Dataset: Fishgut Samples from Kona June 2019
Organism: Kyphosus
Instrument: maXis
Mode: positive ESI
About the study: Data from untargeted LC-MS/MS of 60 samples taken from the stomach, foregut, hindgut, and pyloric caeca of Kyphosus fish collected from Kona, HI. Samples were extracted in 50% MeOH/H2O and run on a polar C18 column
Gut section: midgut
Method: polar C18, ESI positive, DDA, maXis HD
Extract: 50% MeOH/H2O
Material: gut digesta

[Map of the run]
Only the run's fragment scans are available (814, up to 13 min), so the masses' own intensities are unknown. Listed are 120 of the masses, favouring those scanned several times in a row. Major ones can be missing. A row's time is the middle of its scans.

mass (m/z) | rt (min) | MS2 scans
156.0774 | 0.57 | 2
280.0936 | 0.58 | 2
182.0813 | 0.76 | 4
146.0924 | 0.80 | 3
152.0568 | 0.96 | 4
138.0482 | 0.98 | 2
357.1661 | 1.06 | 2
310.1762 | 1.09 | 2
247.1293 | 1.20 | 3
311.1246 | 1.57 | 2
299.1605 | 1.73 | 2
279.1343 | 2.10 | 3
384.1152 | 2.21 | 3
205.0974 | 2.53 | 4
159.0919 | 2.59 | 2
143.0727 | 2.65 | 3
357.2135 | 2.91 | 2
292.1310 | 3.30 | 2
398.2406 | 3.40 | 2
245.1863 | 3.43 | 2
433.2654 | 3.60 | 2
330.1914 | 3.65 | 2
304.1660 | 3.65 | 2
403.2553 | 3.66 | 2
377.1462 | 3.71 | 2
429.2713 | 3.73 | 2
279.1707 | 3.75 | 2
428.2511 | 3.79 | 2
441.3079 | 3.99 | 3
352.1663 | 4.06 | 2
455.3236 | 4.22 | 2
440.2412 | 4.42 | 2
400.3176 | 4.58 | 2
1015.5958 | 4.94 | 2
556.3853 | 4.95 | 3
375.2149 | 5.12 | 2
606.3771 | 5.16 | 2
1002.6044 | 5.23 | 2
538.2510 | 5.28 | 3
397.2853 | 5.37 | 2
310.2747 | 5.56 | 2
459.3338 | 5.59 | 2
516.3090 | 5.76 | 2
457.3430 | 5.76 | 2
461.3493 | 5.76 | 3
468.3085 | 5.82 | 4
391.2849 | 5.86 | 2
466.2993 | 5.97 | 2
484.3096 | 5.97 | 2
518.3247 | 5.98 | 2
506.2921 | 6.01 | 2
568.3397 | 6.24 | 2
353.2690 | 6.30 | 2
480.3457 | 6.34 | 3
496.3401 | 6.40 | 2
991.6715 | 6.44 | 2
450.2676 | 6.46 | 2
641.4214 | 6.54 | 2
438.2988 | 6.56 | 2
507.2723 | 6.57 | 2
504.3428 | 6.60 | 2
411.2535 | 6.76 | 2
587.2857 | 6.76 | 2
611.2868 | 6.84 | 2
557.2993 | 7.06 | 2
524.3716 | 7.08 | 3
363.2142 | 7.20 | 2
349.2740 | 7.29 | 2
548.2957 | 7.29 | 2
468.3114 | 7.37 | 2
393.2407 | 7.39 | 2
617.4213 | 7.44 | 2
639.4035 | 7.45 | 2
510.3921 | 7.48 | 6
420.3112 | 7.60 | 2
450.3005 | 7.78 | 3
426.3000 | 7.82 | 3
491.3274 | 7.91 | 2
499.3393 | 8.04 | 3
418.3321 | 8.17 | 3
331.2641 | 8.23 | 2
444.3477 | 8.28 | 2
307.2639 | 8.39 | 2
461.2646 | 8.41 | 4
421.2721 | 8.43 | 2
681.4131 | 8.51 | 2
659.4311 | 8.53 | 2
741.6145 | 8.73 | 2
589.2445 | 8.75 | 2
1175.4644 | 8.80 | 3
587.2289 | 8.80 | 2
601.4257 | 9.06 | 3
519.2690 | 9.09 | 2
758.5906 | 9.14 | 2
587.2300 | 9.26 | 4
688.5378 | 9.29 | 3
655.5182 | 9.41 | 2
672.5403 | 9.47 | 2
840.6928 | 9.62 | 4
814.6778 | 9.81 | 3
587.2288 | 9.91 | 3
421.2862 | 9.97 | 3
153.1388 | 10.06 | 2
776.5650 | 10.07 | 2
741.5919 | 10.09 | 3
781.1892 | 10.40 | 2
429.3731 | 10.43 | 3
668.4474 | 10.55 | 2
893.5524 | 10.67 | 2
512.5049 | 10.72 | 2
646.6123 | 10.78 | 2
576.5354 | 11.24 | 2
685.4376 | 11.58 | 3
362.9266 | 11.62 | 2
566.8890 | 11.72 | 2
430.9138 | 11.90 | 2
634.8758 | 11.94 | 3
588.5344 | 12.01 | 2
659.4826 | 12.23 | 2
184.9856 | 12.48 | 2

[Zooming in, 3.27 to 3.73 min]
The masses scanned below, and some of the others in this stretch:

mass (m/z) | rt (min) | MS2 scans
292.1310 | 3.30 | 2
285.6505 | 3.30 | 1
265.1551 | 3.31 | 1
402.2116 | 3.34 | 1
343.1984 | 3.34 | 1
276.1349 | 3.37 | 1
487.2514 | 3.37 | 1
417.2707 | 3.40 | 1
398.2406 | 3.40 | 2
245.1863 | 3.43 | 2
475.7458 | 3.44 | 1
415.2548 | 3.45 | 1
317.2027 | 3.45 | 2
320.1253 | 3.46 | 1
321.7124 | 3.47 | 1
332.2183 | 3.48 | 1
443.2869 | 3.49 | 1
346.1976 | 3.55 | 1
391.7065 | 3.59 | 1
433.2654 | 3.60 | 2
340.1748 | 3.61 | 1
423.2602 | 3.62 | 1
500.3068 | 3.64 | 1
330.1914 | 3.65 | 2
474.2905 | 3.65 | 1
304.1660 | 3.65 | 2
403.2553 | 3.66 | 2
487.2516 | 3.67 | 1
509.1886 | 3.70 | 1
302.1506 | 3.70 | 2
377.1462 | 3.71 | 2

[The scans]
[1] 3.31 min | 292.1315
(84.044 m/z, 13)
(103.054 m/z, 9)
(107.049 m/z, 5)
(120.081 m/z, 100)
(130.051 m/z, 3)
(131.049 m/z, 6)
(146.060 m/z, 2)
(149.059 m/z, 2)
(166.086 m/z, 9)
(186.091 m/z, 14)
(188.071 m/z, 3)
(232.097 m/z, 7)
By mass alone: 120.081 C8H10N+, 103.054 C8H7+, 84.044 C4H6NO+. Possible markers: 120.081 (phenylalanine immonium). Formula candidates: C12H23NO5P+, score 0.44.

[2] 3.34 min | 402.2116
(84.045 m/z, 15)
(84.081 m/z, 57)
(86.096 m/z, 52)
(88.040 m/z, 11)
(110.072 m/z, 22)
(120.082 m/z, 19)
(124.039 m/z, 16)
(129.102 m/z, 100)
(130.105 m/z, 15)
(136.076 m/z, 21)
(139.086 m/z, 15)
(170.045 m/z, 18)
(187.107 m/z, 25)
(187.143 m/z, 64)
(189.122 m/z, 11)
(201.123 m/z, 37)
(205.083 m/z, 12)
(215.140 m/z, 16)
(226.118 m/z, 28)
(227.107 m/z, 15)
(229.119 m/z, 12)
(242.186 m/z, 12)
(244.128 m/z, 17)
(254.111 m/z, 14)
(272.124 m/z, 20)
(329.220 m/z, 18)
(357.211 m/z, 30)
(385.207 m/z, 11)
By mass alone: 170.045 C7H8NO4+, 129.102 C6H13N2O+, 88.040 C3H6NO2+, 84.081 C5H10N+. Possible markers: 84.081 (lysine or pipecolate immonium).

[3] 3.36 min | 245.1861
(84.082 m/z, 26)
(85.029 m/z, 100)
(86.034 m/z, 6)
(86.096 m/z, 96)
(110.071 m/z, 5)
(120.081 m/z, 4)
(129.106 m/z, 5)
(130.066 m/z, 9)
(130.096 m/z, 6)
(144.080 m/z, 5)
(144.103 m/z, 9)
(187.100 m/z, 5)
Ion C12H25N2O3+, likely [M+H]+ of C12H24N2O3; structure open. Estimated probability 0.80. Class: Carboxylic acids and derivatives. This scan alone may not settle the call.
Structure candidates for C12H24N2O3 [M+H]+, most likely first: 0.29 Leucylleucine, CC(C)CC(N)C(=O)NC(CC(C)C)C(=O)O | 0.71 other
Peak formulas, by exact mass: 85.029 = C4H5O2+ | 86.096 = C5H12N+ | 120.081 = C8H10N+

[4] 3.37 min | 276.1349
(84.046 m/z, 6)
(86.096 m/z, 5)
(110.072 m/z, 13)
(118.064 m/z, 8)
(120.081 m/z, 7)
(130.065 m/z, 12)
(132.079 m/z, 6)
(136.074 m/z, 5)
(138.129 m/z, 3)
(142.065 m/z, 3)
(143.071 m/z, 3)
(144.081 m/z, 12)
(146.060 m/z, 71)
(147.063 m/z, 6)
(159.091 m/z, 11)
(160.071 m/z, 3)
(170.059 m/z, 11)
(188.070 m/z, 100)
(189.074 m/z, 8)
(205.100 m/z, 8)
[M+H]+ of C14H17N3O3; probably Alanyl-tryptophan, CC(N)C(=O)NC(Cc1c[nH]c2ccccc12)C(=O)O or a near isomer. Estimated probability 0.71. Class: Carboxylic acids and derivatives.
Peak formulas, by exact mass: 86.096 = C5H12N+ | 110.072 = C5H8N3+ | 118.064 = C8H8N+ | 120.081 = C8H10N+ | 130.065 = C9H8N+ | 144.081 = C10H10N+ | 146.060 = C9H8NO+ | 159.091 = C10H11N2+ | 170.059 = C11H8NO+ | 188.070 = C11H10NO2+

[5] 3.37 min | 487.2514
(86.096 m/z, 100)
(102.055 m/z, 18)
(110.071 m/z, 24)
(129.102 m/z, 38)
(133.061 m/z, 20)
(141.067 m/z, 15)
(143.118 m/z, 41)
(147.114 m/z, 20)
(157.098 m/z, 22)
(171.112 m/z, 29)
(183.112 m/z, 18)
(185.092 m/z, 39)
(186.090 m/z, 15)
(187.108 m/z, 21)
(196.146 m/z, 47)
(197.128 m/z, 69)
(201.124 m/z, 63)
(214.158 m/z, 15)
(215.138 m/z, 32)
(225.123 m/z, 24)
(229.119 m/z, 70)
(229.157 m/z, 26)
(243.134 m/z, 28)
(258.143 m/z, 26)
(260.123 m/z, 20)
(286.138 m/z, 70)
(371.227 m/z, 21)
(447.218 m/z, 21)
By mass alone: 157.098 C7H13N2O2+, 143.118 C7H15N2O+, 129.102 C6H13N2O+, 110.071 C5H8N3+, 102.055 C4H8NO2+, 86.096 C5H12N+. Possible markers: 110.071 (histidine immonium), 86.096 (leucine or isoleucine immonium).

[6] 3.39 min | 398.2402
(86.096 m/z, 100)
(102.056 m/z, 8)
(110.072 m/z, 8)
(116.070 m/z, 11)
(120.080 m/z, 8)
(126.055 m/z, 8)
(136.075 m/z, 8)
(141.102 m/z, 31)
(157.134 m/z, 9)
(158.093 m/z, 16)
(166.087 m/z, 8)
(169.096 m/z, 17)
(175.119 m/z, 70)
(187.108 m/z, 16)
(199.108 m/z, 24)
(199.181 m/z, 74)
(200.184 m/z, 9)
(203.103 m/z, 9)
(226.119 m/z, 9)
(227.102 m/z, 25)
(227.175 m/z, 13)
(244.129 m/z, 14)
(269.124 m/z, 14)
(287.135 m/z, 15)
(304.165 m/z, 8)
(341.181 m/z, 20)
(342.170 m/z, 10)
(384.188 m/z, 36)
By mass alone: 158.093 C6H12N3O2+, 157.134 C8H17N2O+, 141.102 C7H13N2O+, 126.055 C6H8NO2+, 116.070 C5H10NO2+, 86.096 C5H12N+. Possible markers: 86.096 (leucine or isoleucine immonium). Formula candidates: C18H32N5O5+, score 0.21.

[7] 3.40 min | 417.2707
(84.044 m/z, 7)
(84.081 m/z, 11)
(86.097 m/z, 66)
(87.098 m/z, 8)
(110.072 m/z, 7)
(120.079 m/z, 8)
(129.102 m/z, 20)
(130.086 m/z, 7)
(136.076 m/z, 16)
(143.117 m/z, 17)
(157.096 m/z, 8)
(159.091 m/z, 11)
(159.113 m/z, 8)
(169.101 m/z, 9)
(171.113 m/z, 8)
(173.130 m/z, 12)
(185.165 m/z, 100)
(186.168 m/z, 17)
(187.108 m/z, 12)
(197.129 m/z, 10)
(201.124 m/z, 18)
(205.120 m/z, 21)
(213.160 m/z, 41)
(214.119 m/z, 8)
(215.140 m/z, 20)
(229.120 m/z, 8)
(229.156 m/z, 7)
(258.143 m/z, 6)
Best ion formula, uncertain: C19H37N4O6+. Estimated probability 0.59.
Peak formulas, by exact mass: 84.044 = C4H6NO+ | 84.081 = C5H10N+ | 86.097 = C5H12N+ | 110.072 = C5H8N3+ | 129.102 = C6H13N2O+ | 130.086 = C6H12NO2+ | 136.076 = C8H10NO+ | 143.117 = C7H15N2O+ | 157.096 = C7H13N2O2+ | 159.091 = C10H11N2+ | 159.113 = C7H15N2O2+ | 169.101 = C13H13+ | 171.113 = C8H15N2O2+ | 185.165 = C10H21N2O+ | 187.108 = C8H15N2O3+ | 197.129 = C10H17N2O2+ | 201.124 = C9H17N2O3+ | 205.120 = C11H15N3O+• | 213.160 = C11H21N2O2+ | 214.119 = C9H16N3O3+ | 215.140 = C10H19N2O3+

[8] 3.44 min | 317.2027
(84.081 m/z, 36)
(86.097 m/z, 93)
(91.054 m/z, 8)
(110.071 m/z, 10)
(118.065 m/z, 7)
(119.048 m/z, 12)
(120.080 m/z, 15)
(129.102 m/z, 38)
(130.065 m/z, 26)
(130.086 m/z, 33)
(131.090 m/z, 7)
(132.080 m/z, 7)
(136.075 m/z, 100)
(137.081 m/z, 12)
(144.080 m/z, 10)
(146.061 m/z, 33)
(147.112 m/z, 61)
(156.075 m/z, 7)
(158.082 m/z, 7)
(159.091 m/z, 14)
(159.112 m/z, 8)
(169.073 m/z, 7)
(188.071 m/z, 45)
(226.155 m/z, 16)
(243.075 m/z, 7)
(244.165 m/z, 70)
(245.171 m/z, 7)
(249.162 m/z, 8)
By mass alone: 159.091 C10H11N2+, 147.112 C6H15N2O2+, 144.080 C10H10N+, 132.080 C9H10N+, 130.086 C6H12NO2+, 130.065 C9H8N+, 120.080 C8H10N+, 118.065 C8H8N+, 110.071 C5H8N3+, 91.054 C7H7+, 86.097 C5H12N+, 84.081 C5H10N+. Possible markers: 130.065 (indole methylene), 86.097 (leucine or isoleucine immonium), 84.081 (lysine or pipecolate immonium).

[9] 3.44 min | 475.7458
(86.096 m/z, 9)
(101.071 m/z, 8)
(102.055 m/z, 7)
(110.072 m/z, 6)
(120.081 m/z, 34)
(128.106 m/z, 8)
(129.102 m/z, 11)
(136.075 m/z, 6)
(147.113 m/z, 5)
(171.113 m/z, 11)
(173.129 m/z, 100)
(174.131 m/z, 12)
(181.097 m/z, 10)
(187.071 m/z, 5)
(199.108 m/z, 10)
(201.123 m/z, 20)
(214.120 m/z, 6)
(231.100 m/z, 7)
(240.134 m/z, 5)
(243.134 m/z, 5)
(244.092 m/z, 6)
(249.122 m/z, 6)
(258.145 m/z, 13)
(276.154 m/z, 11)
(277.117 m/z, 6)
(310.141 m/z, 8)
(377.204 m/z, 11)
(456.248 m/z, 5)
By mass alone: 173.129 C8H17N2O2+, 171.113 C8H15N2O2+, 147.113 C6H15N2O2+, 129.102 C6H13N2O+, 120.081 C8H10N+, 102.055 C4H8NO2+, 101.071 C4H9N2O+, 86.096 C5H12N+. Possible markers: 120.081 (phenylalanine immonium).

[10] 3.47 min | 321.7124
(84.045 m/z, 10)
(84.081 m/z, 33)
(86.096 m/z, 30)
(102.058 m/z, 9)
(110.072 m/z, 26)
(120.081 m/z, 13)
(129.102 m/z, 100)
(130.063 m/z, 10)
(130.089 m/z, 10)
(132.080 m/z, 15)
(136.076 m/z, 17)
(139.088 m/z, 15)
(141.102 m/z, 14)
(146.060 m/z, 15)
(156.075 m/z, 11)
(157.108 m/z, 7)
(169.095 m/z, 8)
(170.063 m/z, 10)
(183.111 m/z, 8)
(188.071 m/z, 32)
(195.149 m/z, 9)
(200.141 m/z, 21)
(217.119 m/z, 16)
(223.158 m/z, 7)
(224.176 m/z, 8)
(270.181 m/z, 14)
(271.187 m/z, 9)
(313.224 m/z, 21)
By mass alone: 120.081 C8H10N+, 110.072 C5H8N3+, 86.096 C5H12N+, 84.081 C5H10N+. Possible markers: 110.072 (histidine immonium), 86.096 (leucine or isoleucine immonium), 84.081 (lysine or pipecolate immonium).

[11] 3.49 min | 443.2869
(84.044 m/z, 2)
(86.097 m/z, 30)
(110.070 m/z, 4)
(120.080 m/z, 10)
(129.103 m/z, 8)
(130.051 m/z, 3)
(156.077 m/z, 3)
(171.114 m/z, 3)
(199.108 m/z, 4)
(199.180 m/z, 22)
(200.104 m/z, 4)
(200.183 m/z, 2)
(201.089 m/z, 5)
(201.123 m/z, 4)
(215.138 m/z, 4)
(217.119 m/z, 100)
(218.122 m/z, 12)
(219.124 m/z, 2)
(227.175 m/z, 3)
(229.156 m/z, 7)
Ion C21H39N4O6+, likely [M+H]+ of C21H38N4O6; structure open. Estimated probability 0.95.
Structure candidates for C21H38N4O6 [M+H]+, most likely first: 0.04 CCC(C)C(N)C(=O)NC(C(=O)N1CCCC1C(=O)NC(C(=O)O)C(C)O)C(C)CC (in silico) | 0.03 CCC(C)C(NC(=O)C(N)CC(C)C)C(=O)N1CCCC1C(=O)NC(C(=O)O)C(C)O (in silico) | 0.03 CC(C)CC(N)C(=O)NC(CC(C)C)C(=O)N1CCCC1C(=O)NC(C(=O)O)C(C)O (in silico) | 0.90 other
Peak formulas, by exact mass: 86.097 = C5H12N+ | 110.070 = C5H8N3+ | 120.080 = C8H10N+ | 129.103 = C6H13N2O+ | 199.180 = C11H23N2O+ | 217.119 = C9H17N2O4+ | 229.156 = C11H21N2O3+

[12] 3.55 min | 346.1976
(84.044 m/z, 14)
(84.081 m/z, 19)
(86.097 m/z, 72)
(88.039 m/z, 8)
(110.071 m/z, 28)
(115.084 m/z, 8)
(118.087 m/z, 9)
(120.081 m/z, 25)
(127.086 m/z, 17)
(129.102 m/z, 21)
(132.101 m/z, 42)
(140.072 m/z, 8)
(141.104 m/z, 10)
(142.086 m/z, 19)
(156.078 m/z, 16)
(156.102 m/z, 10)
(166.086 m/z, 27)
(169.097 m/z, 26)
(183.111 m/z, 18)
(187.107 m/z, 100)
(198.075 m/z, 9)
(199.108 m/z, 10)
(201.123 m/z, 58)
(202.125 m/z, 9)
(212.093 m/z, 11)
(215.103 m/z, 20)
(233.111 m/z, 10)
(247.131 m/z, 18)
Tentatively Leu-Asp-Val, CC(C)CC(N)C(=O)NC(CC(=O)O)C(=O)NC(C(=O)O)C(C)C or a related isomer (C15H27N3O6, [M+H]+). Estimated probability 0.51.
Peak formulas, by exact mass: 84.044 = C4H6NO+ | 84.081 = C5H10N+ | 86.097 = C5H12N+ | 88.039 = C3H6NO2+ | 110.071 = C5H8N3+ | 120.081 = C8H10N+ | 127.086 = C6H11N2O+ | 129.102 = C6H13N2O+ | 132.101 = C6H14NO2+ | 142.086 = C7H12NO2+ | 156.102 = C8H14NO2+ | 166.086 = C9H12NO2+ | 169.097 = C8H13N2O2+ | 187.107 = C8H15N2O3+ | 199.108 = C9H15N2O3+ | 201.123 = C9H17N2O3+ | 215.103 = C9H15N2O4+ | 247.131 = C13H17N3O2+•

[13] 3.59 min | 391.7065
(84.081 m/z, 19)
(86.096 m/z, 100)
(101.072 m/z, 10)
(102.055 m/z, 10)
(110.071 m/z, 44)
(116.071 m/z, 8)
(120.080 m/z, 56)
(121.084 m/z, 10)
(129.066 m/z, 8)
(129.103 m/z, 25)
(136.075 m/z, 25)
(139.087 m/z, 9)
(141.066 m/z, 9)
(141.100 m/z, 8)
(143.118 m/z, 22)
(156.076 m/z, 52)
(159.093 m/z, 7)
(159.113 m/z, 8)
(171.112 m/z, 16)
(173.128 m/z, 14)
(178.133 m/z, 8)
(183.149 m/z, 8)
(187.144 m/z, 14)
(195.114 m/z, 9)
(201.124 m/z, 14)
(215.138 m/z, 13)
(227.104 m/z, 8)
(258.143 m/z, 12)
By mass alone: 173.128 C8H17N2O2+, 159.113 C7H15N2O2+, 143.118 C7H15N2O+, 141.066 C6H9N2O2+, 129.103 C6H13N2O+, 129.066 C5H9N2O2+, 116.071 C5H10NO2+, 110.071 C5H8N3+, 102.055 C4H8NO2+, 86.096 C5H12N+, 84.081 C5H10N+. Possible markers: 110.071 (histidine immonium), 86.096 (leucine or isoleucine immonium), 84.081 (lysine or pipecolate immonium).

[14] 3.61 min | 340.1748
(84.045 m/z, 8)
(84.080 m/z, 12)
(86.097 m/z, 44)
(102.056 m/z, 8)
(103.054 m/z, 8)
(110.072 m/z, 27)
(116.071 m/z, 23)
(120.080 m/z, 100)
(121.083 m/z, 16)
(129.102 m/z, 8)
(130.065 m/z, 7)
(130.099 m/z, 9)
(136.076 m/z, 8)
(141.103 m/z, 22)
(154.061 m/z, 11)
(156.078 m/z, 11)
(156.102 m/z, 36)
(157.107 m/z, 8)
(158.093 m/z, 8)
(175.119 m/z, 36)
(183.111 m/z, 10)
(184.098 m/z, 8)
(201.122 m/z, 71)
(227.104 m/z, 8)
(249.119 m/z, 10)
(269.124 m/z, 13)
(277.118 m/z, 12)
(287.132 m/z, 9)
By mass alone: 156.102 C8H14NO2+, 154.061 C6H8N3O2+, 141.103 C7H13N2O+, 136.076 C8H10NO+, 130.065 C9H8N+, 120.080 C8H10N+, 116.071 C5H10NO2+, 110.072 C5H8N3+, 103.054 C8H7+, 86.097 C5H12N+, 84.080 C5H10N+, 84.045 C4H6NO+. Possible markers: 120.080 (phenylalanine immonium), 110.072 (histidine immonium), 86.097 (leucine or isoleucine immonium).

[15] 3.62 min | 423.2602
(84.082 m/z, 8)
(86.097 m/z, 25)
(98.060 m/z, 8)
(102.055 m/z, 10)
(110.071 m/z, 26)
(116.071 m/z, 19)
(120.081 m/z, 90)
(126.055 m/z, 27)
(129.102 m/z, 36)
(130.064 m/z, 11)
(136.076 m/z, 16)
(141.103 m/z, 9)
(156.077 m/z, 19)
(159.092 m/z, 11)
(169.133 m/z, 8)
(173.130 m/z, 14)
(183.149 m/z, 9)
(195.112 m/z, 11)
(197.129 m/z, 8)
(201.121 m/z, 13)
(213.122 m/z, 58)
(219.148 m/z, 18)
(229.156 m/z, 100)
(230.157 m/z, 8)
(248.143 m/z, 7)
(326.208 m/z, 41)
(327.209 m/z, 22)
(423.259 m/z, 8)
Ion C21H35N4O5+, likely [M+H]+ of C21H34N4O5; structure open. Estimated probability 0.95. Class: Polypeptides.
Structure candidates for C21H34N4O5 [M+H]+, most likely first: 0.14 CCC(C)C(NC(=O)C1CCCN1C(=O)C1CCCN1C(=O)C1CCCN1)C(=O)O (in silico) | 0.07 CC(C)CC(NC(=O)C1CCCN1C(=O)C1CCCN1C(=O)C1CCCN1)C(=O)O (in silico) | 0.79 other
Peak formulas, by exact mass: 86.097 = C5H12N+ | 98.060 = C5H8NO+ | 102.055 = C4H8NO2+ | 110.071 = C5H8N3+ | 116.071 = C5H10NO2+ | 120.081 = C8H10N+ | 126.055 = C6H8NO2+ | 129.102 = C6H13N2O+ | 130.064 = C9H8N+ | 136.076 = C8H10NO+ | 141.103 = C7H13N2O+ | 156.077 = C6H10N3O2+ | 159.092 = C10H11N2+ | 169.133 = C9H17N2O+ | 183.149 = C10H19N2O+ | 195.112 = C10H15N2O2+ | 197.129 = C10H17N2O2+ | 248.143 = C18H18N+ | 326.208 = C16H28N3O4+ | 423.259 = precursor

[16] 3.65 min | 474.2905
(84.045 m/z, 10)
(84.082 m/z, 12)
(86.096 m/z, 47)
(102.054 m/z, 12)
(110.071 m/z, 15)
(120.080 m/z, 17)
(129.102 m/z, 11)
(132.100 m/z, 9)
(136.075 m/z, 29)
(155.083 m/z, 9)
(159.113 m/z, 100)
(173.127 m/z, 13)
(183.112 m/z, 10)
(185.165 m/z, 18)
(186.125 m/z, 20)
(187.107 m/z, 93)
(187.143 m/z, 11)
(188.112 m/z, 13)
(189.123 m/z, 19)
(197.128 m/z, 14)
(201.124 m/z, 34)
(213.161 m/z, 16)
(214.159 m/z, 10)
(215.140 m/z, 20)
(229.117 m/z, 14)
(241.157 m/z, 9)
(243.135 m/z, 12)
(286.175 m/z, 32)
By mass alone: 159.113 C7H15N2O2+, 136.075 C8H10NO+, 120.080 C8H10N+, 110.071 C5H8N3+, 86.096 C5H12N+. Possible markers: 136.075 (tyrosine immonium), 120.080 (phenylalanine immonium), 86.096 (leucine or isoleucine immonium).

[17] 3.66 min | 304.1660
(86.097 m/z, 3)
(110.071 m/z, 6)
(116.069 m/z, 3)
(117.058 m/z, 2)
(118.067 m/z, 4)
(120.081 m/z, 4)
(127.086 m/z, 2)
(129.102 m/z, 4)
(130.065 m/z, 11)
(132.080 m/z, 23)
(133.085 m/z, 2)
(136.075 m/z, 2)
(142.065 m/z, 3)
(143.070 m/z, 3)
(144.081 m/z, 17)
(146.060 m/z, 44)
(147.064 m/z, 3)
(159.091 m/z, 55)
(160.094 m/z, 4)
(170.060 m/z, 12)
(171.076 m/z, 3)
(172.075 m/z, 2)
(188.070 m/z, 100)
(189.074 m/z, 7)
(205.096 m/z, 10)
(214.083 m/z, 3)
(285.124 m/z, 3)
Tentatively Val-trp, CC(C)C(N)C(=O)NC(Cc1c[nH]c2ccccc12)C(=O)O or a related isomer (C16H21N3O3, [M+H]+). Estimated probability 0.62. Class: Carboxylic acids and derivatives.
Peak formulas, by exact mass: 110.071 = C5H8N3+ | 129.102 = C6H13N2O+ | 130.065 = C9H8N+ | 132.080 = C9H10N+ | 144.081 = C10H10N+ | 146.060 = C9H8NO+ | 159.091 = C10H11N2+ | 170.060 = C11H8NO+ | 188.070 = C11H10NO2+

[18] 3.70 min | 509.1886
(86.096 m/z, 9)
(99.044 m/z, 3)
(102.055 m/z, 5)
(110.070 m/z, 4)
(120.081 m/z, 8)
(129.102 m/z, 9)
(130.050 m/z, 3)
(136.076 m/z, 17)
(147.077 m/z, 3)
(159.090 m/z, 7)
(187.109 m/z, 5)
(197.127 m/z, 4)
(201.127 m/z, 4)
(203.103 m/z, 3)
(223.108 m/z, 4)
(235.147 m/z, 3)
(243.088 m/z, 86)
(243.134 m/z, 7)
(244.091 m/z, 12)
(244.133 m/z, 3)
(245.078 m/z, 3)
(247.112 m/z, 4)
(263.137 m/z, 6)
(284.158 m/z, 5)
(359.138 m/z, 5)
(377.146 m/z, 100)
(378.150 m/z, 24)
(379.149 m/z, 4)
Ion C22H29N4O10+, likely [M+H]+ of C22H28N4O10; structure open. Estimated probability 0.89. Class: Pteridines and derivatives.
Structure candidates for C22H28N4O10 [M+H]+, most likely first: 0.19 Lampteroflavin, Cc1cc2nc3c(=O)[nH]c(=O)nc-3n(CC(O)C(O)C(O)COC3OC(CO)C(O)C3O)c2cc1C | 0.15 Cc1cc2nc3c(=O)n(C4OC(CO)C(O)C4O)c(=O)nc-3n(CC(O)C(O)C(O)CO)c2cc1C (in silico) | 0.66 other
Peak formulas, by exact mass: 86.096 = C5H12N+ | 102.055 = C4H8NO2+ | 120.081 = C8H10N+ | 129.102 = C6H13N2O+ | 136.076 = C8H10NO+ | 243.088 = C12H11N4O2+ | 243.134 = C11H19N2O4+ | 377.146 = C17H21N4O6+

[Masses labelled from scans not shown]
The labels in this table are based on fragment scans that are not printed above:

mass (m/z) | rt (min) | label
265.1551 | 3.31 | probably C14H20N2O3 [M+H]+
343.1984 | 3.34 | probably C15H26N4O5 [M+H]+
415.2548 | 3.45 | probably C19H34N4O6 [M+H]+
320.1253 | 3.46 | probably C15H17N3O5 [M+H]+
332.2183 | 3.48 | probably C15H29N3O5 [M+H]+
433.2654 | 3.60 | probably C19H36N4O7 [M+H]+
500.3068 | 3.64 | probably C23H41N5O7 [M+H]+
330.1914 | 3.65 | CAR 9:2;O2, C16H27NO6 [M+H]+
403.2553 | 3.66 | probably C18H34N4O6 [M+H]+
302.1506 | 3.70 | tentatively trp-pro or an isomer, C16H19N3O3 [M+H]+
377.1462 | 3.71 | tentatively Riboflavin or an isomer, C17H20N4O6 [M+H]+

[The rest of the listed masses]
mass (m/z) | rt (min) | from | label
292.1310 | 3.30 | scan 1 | unknown
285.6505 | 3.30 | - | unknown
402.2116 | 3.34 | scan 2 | unknown
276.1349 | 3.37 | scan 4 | likely Alanyl-tryptophan or an isomer, C14H17N3O3 [M+H]+
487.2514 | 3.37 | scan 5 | unknown
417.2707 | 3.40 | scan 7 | tentatively C19H37N4O6+
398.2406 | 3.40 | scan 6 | unknown
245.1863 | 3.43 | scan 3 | probably C12H24N2O3 [M+H]+
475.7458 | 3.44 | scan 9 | unknown
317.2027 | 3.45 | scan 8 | unknown
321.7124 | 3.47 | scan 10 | unknown
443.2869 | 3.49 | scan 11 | probably C21H38N4O6 [M+H]+
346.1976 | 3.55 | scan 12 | tentatively Leu-Asp-Val or an isomer, C15H27N3O6 [M+H]+
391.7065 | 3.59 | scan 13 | unknown
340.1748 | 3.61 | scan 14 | unknown
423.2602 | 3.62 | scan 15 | probably C21H34N4O5 [M+H]+
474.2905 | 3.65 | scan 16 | unknown
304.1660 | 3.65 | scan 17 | tentatively Val-trp or an isomer, C16H21N3O3 [M+H]+
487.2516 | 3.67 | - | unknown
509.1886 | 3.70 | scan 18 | probably C22H28N4O10 [M+H]+